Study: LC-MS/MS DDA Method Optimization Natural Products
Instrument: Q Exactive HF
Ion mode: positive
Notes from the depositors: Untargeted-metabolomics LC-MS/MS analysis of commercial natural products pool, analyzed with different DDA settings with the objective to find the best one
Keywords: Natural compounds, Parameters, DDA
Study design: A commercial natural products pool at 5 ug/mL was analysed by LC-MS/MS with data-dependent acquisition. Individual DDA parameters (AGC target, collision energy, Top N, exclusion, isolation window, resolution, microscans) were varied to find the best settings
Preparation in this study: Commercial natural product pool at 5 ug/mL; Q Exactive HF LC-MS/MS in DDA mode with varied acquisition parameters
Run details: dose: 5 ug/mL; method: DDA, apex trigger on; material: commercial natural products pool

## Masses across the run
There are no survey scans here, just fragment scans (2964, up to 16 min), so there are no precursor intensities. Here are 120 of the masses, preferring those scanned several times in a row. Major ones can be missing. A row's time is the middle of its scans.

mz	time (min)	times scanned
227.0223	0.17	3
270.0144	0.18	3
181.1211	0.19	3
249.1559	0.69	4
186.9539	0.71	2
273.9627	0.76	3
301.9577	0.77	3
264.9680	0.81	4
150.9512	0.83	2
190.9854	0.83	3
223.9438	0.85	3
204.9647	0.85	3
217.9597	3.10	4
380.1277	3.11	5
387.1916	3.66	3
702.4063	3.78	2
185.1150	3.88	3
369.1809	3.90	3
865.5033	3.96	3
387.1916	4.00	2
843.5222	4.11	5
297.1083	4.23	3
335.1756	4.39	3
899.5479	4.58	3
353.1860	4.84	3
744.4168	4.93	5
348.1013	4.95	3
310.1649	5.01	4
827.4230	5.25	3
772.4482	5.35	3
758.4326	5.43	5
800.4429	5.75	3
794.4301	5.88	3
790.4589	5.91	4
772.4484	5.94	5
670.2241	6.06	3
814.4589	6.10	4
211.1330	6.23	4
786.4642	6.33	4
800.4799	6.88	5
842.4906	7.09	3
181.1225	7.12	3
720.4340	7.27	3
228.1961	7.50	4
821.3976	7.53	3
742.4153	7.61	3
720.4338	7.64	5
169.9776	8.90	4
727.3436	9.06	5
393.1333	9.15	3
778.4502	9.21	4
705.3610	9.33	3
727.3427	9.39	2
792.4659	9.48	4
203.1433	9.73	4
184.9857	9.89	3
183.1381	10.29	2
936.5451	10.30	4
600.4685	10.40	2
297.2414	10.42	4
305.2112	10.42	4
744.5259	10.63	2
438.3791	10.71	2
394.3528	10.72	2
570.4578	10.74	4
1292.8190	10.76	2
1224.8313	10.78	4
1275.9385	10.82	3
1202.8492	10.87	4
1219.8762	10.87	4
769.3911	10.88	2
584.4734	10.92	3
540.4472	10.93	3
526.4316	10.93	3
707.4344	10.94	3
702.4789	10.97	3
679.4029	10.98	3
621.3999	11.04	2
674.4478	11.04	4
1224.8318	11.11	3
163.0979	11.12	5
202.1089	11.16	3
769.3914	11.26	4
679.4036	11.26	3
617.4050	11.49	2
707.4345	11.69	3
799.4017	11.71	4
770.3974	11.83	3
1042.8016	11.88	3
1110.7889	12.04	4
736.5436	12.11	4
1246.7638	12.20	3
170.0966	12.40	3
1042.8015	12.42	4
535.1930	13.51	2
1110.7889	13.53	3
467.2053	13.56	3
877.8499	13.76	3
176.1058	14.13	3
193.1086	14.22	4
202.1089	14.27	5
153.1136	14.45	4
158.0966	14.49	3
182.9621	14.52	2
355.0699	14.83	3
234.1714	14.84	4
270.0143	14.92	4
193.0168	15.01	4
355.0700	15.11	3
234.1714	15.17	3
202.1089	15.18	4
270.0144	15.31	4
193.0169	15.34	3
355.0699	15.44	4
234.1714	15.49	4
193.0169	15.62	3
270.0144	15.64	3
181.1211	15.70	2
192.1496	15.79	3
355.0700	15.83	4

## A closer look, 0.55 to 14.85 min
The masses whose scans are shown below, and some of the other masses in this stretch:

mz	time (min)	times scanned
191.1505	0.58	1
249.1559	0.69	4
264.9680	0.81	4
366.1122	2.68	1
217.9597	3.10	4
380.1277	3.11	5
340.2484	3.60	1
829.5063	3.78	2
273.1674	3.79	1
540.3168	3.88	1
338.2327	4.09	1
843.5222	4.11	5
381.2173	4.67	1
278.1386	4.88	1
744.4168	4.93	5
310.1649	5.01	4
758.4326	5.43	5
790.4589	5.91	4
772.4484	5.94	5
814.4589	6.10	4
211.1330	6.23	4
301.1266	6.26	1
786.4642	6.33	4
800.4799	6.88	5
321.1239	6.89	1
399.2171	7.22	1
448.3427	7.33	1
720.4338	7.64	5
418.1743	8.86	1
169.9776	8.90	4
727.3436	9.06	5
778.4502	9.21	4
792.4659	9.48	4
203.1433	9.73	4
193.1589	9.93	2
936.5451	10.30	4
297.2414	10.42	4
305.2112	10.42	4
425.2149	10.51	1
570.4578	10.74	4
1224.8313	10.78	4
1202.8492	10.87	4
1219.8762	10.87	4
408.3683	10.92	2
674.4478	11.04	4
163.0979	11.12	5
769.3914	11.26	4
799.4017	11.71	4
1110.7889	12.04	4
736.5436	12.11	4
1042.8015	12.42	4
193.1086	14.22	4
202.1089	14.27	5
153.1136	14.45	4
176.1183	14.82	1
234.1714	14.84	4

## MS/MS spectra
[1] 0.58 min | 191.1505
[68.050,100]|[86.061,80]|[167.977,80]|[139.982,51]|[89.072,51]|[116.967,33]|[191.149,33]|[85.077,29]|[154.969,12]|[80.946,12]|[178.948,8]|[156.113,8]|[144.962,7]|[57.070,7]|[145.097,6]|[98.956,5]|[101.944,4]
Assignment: Ion formula C7H19N4O2+; adduct and structure open. (p = 0.95).
Annotated peaks: 57.070 C4H9+; 68.050 C4H6N+; 85.077 C4H9N2+; 86.061 C4H8NO+; 89.072 C3H9N2O+; 145.097 C6H13N2O2+ (loss of CH6N2); 156.113 C7H14N3O+ (loss of H2O + NH3); 191.149 C7H19N4O2+ (precursor)

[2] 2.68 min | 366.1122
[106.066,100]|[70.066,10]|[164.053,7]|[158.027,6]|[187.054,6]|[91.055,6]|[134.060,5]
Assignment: Ion C16H20N3O5S+, likely [M+H]+ of C16H19N3O5S; structure open. (p = 0.78).
Structure candidates for C16H19N3O5S [M+H]+, most likely first: CC1CSC(C(NC(=O)C(N)c2ccccc2)C(=O)O)N=C1C(=O)O, p=0.19; CC1(C)C(C(=O)O)N2C(=O)C(NC(=O)C(N)c3ccccc3)C2S1=O, p=0.06; other, p=0.75
Annotated peaks: 70.066 C4H8N+; 91.055 C7H7+; 106.066 C7H8N+; 134.060 C8H8NO+; 158.027 C6H8NO2S+; 164.053 C9H10NS+

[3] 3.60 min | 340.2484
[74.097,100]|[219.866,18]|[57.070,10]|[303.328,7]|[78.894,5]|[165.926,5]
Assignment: Ion formula C19H34NO4+; adduct and structure open. (p = 1.00).
Structure candidates for C19H30O4 [M+NH4]+, most likely first: Rapanone, CCCCCCCCCCCCCC1=C(O)C(=O)C=C(O)C1=O, p=0.16; other, p=0.84
Annotated peaks: 57.070 C4H9+; 74.097 C4H12N+

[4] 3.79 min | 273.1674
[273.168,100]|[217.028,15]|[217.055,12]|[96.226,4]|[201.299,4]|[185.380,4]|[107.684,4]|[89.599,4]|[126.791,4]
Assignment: Ion formula probably C12H26NaO5+. This ion alone may not settle the call.

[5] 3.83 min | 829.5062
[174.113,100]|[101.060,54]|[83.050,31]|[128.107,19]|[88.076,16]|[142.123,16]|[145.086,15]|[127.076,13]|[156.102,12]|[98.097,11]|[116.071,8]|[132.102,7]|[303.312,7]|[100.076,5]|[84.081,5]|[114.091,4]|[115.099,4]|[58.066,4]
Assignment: Ion formula C42H73N2O14+; adduct and structure open. (p = 1.00). Class: Organooxygen compounds.
Annotated peaks: 58.066 C3H8N+; 83.050 C5H7O+; 84.081 C5H10N+; 88.076 C4H10NO+; 98.097 C6H12N+; 100.076 C5H10NO+; 101.060 C5H9O2+; 114.091 C6H12NO+; 116.071 C5H10NO2+; 127.076 C7H11O2+; 128.107 C7H14NO+; 132.102 C6H14NO2+; 142.123 C8H16NO+; 145.086 C7H13O3+; 156.102 C8H14NO2+; 174.113 C8H16NO3+

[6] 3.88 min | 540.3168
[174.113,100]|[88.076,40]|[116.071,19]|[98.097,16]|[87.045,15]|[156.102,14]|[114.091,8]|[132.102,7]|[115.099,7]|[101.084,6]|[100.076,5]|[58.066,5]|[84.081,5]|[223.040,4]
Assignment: Ion formula C28H46NO9+; adduct and structure open. (p = 1.00). Class: Organooxygen compounds.
Annotated peaks: 58.066 C3H8N+; 84.081 C5H10N+; 87.045 C4H7O2+; 88.076 C4H10NO+; 98.097 C6H12N+; 100.076 C5H10NO+; 114.091 C6H12NO+; 116.071 C5H10NO2+; 132.102 C6H14NO2+; 156.102 C8H14NO2+; 174.113 C8H16NO3+

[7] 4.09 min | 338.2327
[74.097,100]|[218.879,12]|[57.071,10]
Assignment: Ion formula C19H32NO4+; adduct and structure open. (p = 0.94).
Annotated peaks: 57.071 C4H9+; 74.097 C4H12N+

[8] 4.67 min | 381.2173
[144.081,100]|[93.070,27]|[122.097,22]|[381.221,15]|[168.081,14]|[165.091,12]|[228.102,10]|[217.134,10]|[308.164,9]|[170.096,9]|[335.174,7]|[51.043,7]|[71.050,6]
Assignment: Ion C23H29N2O3+, likely [M+H]+ of C23H28N2O3; structure open. (p = 0.96).
Annotated peaks: 93.070 C7H9+; 122.097 C8H12N+; 144.081 C10H10N+; 165.091 C10H13O2+; 168.081 C12H10N+; 170.096 C12H12N+; 217.134 C13H17N2O+; 228.102 C14H14NO2+; 381.221 C23H29N2O3+ (precursor)

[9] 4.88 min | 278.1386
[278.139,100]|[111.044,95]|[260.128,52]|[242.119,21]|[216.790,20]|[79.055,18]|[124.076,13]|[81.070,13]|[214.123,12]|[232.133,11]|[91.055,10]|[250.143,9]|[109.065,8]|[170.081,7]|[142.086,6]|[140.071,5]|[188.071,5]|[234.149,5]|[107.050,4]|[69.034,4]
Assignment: Ion formula C15H20NO4+; adduct and structure open. (p = 1.00).
Annotated peaks: 69.034 C4H5O+; 79.055 C6H7+; 81.070 C6H9+; 91.055 C7H7+; 107.050 C7H7O+; 109.065 C7H9O+; 111.044 C6H7O2+; 124.076 C7H10NO+; 140.071 C7H10NO2+; 142.086 C7H12NO2+; 170.081 C8H12NO3+; 188.071 C11H10NO2+ (loss of C4H10O2); 214.123 C14H16NO+ (loss of CH2O2 + H2O); 232.133 C14H18NO2+ (loss of CH2O2); 234.149 C14H20NO2+ (loss of CO2); 242.119 C15H16NO2+ (loss of 2 H2O); 260.128 C15H18NO3+ (loss of H2O); 278.139 C15H20NO4+ (precursor)

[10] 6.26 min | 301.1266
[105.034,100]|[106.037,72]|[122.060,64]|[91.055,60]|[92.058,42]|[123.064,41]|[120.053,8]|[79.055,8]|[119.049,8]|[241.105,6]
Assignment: Tentatively Bz-RS-ISer(3-Ph)-Ome, COC(=O)C(O)C(NC(=O)c1ccccc1)c1ccccc1 (C17H17NO4, [M+H]+). (p = 0.70) Class: Benzene and substituted derivatives. What was isolated is the M+1 isotope of that ion.

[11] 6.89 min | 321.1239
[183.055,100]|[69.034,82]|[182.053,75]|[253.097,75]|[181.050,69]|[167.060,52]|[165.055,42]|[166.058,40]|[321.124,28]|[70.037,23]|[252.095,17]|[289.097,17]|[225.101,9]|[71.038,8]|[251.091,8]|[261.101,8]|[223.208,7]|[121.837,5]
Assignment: Ion formula probably C17H19O6+. What was isolated is the M+2 isotope of that ion.

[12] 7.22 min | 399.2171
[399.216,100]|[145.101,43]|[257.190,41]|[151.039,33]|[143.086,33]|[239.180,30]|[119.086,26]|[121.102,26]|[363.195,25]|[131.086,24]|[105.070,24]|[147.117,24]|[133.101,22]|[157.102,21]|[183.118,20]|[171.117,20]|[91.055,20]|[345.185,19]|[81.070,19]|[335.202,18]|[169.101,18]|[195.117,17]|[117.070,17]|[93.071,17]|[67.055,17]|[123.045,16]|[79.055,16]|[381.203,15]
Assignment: Level 3: related to the [M+H]+ ion of Resibufogenin, CC12CCC(O)CC1CCC1C2CCC2(C)C(c3ccc(=O)oc3)CC3OC312, with +O -H2 (+13.9793 Da). (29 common, 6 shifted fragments) Likely C24H30O5, observed as [M+H]+. The formula is firmer than the structure.
Annotated peaks: 67.055 C5H7+; 79.055 C6H7+; 81.070 C6H9+; 91.055 C7H7+; 93.071 C7H9+; 105.070 C8H9+; 117.070 C9H9+; 119.086 C9H11+; 121.102 C9H13+; 123.045 C7H7O2+; 131.086 C10H11+; 133.101 C10H13+; 143.086 C11H11+; 145.101 C11H13+; 147.117 C11H15+; 151.039 C8H7O3+; 157.102 C12H13+; 169.101 C13H13+; 171.117 C13H15+; 335.202 C23H27O2+ (loss of CH2O2 + H2O); 345.185 C24H25O2+ (loss of 3 H2O); 363.195 C24H27O3+ (loss of 2 H2O); 399.216 C24H31O5+ (precursor)

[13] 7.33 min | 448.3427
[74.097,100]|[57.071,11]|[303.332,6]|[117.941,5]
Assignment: Ion formula probably C27H46NO4+. (p = 0.81). Class: Benzodioxoles.
Annotated peaks: 57.071 C4H9+; 74.097 C4H12N+

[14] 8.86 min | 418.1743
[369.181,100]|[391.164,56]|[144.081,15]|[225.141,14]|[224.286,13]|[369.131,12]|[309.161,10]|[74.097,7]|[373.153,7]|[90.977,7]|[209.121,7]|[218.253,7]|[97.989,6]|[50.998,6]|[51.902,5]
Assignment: Ion C22H25N3NaO4+, likely [M+Na]+ of C22H25N3O4; structure open. (p = 0.91).
Annotated peaks: 74.097 C4H12N+; 144.081 C10H10N+; 309.161 C19H21N2O2+; 369.181 C21H25N2O4+ (loss of CNNa); 373.153 C21H22N2NaO3+ (loss of CH3NO); 391.164 C21H24N2NaO4+ (loss of HCN)

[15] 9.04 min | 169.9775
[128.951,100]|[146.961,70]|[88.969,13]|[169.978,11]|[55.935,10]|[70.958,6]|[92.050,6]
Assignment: Likely inorganic or metal-containing ion. (p = 0.80)

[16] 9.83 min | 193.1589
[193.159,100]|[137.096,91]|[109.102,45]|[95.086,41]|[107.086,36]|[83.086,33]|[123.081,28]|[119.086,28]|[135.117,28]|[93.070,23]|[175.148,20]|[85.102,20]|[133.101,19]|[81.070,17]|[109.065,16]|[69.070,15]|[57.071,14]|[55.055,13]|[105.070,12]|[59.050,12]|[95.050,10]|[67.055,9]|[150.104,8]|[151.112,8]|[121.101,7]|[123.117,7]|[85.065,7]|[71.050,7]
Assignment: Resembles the [M+H-H2O]+ spectrum of 2,4,7,9-Tetramethyl-5-decyne-4,7-diol (CC(C)CC(C)(O)C#CC(C)(O)CC(C)C, m/z 209.1900); the precursor differs by -CH4. 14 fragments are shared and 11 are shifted. Ion formula C13H21O+. The formula is firmer than the structure.
Annotated peaks: 55.055 C4H7+; 57.071 C4H9+; 59.050 C3H7O+; 67.055 C5H7+; 69.070 C5H9+; 81.070 C6H9+; 83.086 C6H11+; 85.065 C5H9O+; 85.102 C6H13+; 93.070 C7H9+; 95.050 C6H7O+ (loss of C7H14); 95.086 C7H11+ (loss of C6H10O); 105.070 C8H9+ (loss of C5H12O); 107.086 C8H11+ (loss of C5H10O); 109.065 C7H9O+ (loss of C6H12); 109.102 C8H13+ (loss of C5H8O); 119.086 C9H11+ (loss of C4H10O); 121.101 C9H13+ (loss of C4H8O); 123.081 C8H11O+ (loss of C5H10); 123.117 C9H15+ (loss of C4H6O); 133.101 C10H13+ (loss of C3H8O); 135.117 C10H15+ (loss of C3H6O); 137.096 C9H13O+ (loss of C4H8); 151.112 C10H15O+ (loss of C3H6); 175.148 C13H19+ (loss of H2O); 193.159 C13H21O+ (precursor)

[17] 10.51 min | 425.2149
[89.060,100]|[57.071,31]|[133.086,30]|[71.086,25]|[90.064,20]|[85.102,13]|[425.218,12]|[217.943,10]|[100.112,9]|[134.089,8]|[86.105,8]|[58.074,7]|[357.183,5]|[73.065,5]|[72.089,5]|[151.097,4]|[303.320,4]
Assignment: By mass alone: 133.086 C6H13O3+, 100.112 C6H14N+, 89.060 C4H9O2+, 85.102 C6H13+. Commonly read as 133.086 (polyethylene glycol unit), 89.060 (polyethylene glycol unit), though other structures fit. No confident formula. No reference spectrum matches.

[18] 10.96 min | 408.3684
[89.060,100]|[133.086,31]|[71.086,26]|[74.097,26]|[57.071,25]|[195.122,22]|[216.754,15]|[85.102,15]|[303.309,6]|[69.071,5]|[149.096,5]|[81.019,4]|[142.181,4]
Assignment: Ion formula C22H50NO5+; adduct and structure open. (p = 0.97). Class: Organooxygen compounds.
Annotated peaks: 57.071 C4H9+; 69.071 C5H9+; 71.086 C5H11+; 85.102 C6H13+; 149.096 C10H13O+; 195.122 C8H19O5+

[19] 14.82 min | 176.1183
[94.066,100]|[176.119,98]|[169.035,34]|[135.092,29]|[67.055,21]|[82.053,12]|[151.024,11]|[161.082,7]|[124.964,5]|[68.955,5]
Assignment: Ion formula C10H14N3+; adduct and structure open. (p = 0.99).
Annotated peaks: 67.055 C5H7+; 94.066 C6H8N+ (loss of C4H6N2); 135.092 C8H11N2+ (loss of C2H3N); 176.119 C10H14N3+ (precursor)

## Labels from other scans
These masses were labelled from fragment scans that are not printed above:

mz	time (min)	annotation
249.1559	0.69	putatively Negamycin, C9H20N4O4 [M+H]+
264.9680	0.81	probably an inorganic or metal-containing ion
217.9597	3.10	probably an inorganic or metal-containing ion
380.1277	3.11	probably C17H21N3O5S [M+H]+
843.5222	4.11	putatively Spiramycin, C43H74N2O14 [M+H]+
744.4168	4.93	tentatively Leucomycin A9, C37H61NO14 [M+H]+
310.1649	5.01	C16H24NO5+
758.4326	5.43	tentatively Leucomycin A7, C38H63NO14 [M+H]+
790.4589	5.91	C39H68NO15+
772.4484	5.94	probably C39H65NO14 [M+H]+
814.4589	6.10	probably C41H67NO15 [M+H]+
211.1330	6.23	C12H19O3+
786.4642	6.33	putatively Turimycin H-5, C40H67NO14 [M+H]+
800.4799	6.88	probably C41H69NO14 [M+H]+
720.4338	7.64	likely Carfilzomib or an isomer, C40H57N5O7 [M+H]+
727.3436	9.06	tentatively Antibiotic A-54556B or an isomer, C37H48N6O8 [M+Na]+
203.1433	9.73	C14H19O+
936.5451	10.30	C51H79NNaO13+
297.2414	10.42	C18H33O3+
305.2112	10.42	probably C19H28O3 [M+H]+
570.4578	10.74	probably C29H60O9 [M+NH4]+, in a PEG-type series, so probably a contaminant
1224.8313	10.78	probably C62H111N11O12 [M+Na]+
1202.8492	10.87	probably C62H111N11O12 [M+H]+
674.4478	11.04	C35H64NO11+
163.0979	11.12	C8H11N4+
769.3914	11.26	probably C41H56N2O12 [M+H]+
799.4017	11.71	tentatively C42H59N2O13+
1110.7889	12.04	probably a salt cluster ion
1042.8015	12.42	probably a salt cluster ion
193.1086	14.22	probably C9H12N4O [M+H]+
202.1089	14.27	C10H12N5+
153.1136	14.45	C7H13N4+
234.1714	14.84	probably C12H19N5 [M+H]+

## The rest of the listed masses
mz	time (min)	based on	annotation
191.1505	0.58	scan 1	C7H19N4O2+
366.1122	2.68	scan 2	probably C16H19N3O5S [M+H]+
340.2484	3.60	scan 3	C19H34NO4+
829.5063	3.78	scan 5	C42H73N2O14+
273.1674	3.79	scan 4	tentatively C12H26NaO5+
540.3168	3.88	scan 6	C28H46NO9+
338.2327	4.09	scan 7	C19H32NO4+
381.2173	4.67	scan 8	probably C23H28N2O3 [M+H]+
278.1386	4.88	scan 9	C15H20NO4+
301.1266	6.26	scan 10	perhaps an isotope peak of C17H18NO4+
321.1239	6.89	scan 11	perhaps an isotope peak of C17H19O6+
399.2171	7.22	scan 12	probably C24H30O5 [M+H]+
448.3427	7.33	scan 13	tentatively C27H46NO4+
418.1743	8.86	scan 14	probably C22H25N3O4 [M+Na]+
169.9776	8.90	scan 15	probably an inorganic or metal-containing ion
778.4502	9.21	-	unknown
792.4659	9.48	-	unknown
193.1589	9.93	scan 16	C13H21O+
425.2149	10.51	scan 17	unknown
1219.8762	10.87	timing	probably [M+NH4]+ of the molecule that gives 1202.8492 (C62H111N11O12)
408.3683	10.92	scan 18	C22H50NO5+
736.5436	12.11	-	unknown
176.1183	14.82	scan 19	C10H14N3+

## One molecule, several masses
- At 10.87 min, 2 masses probably come from one molecule, C62H111N11O12: 1202.8492 [M+H]+ and 1219.8762 [M+NH4]+.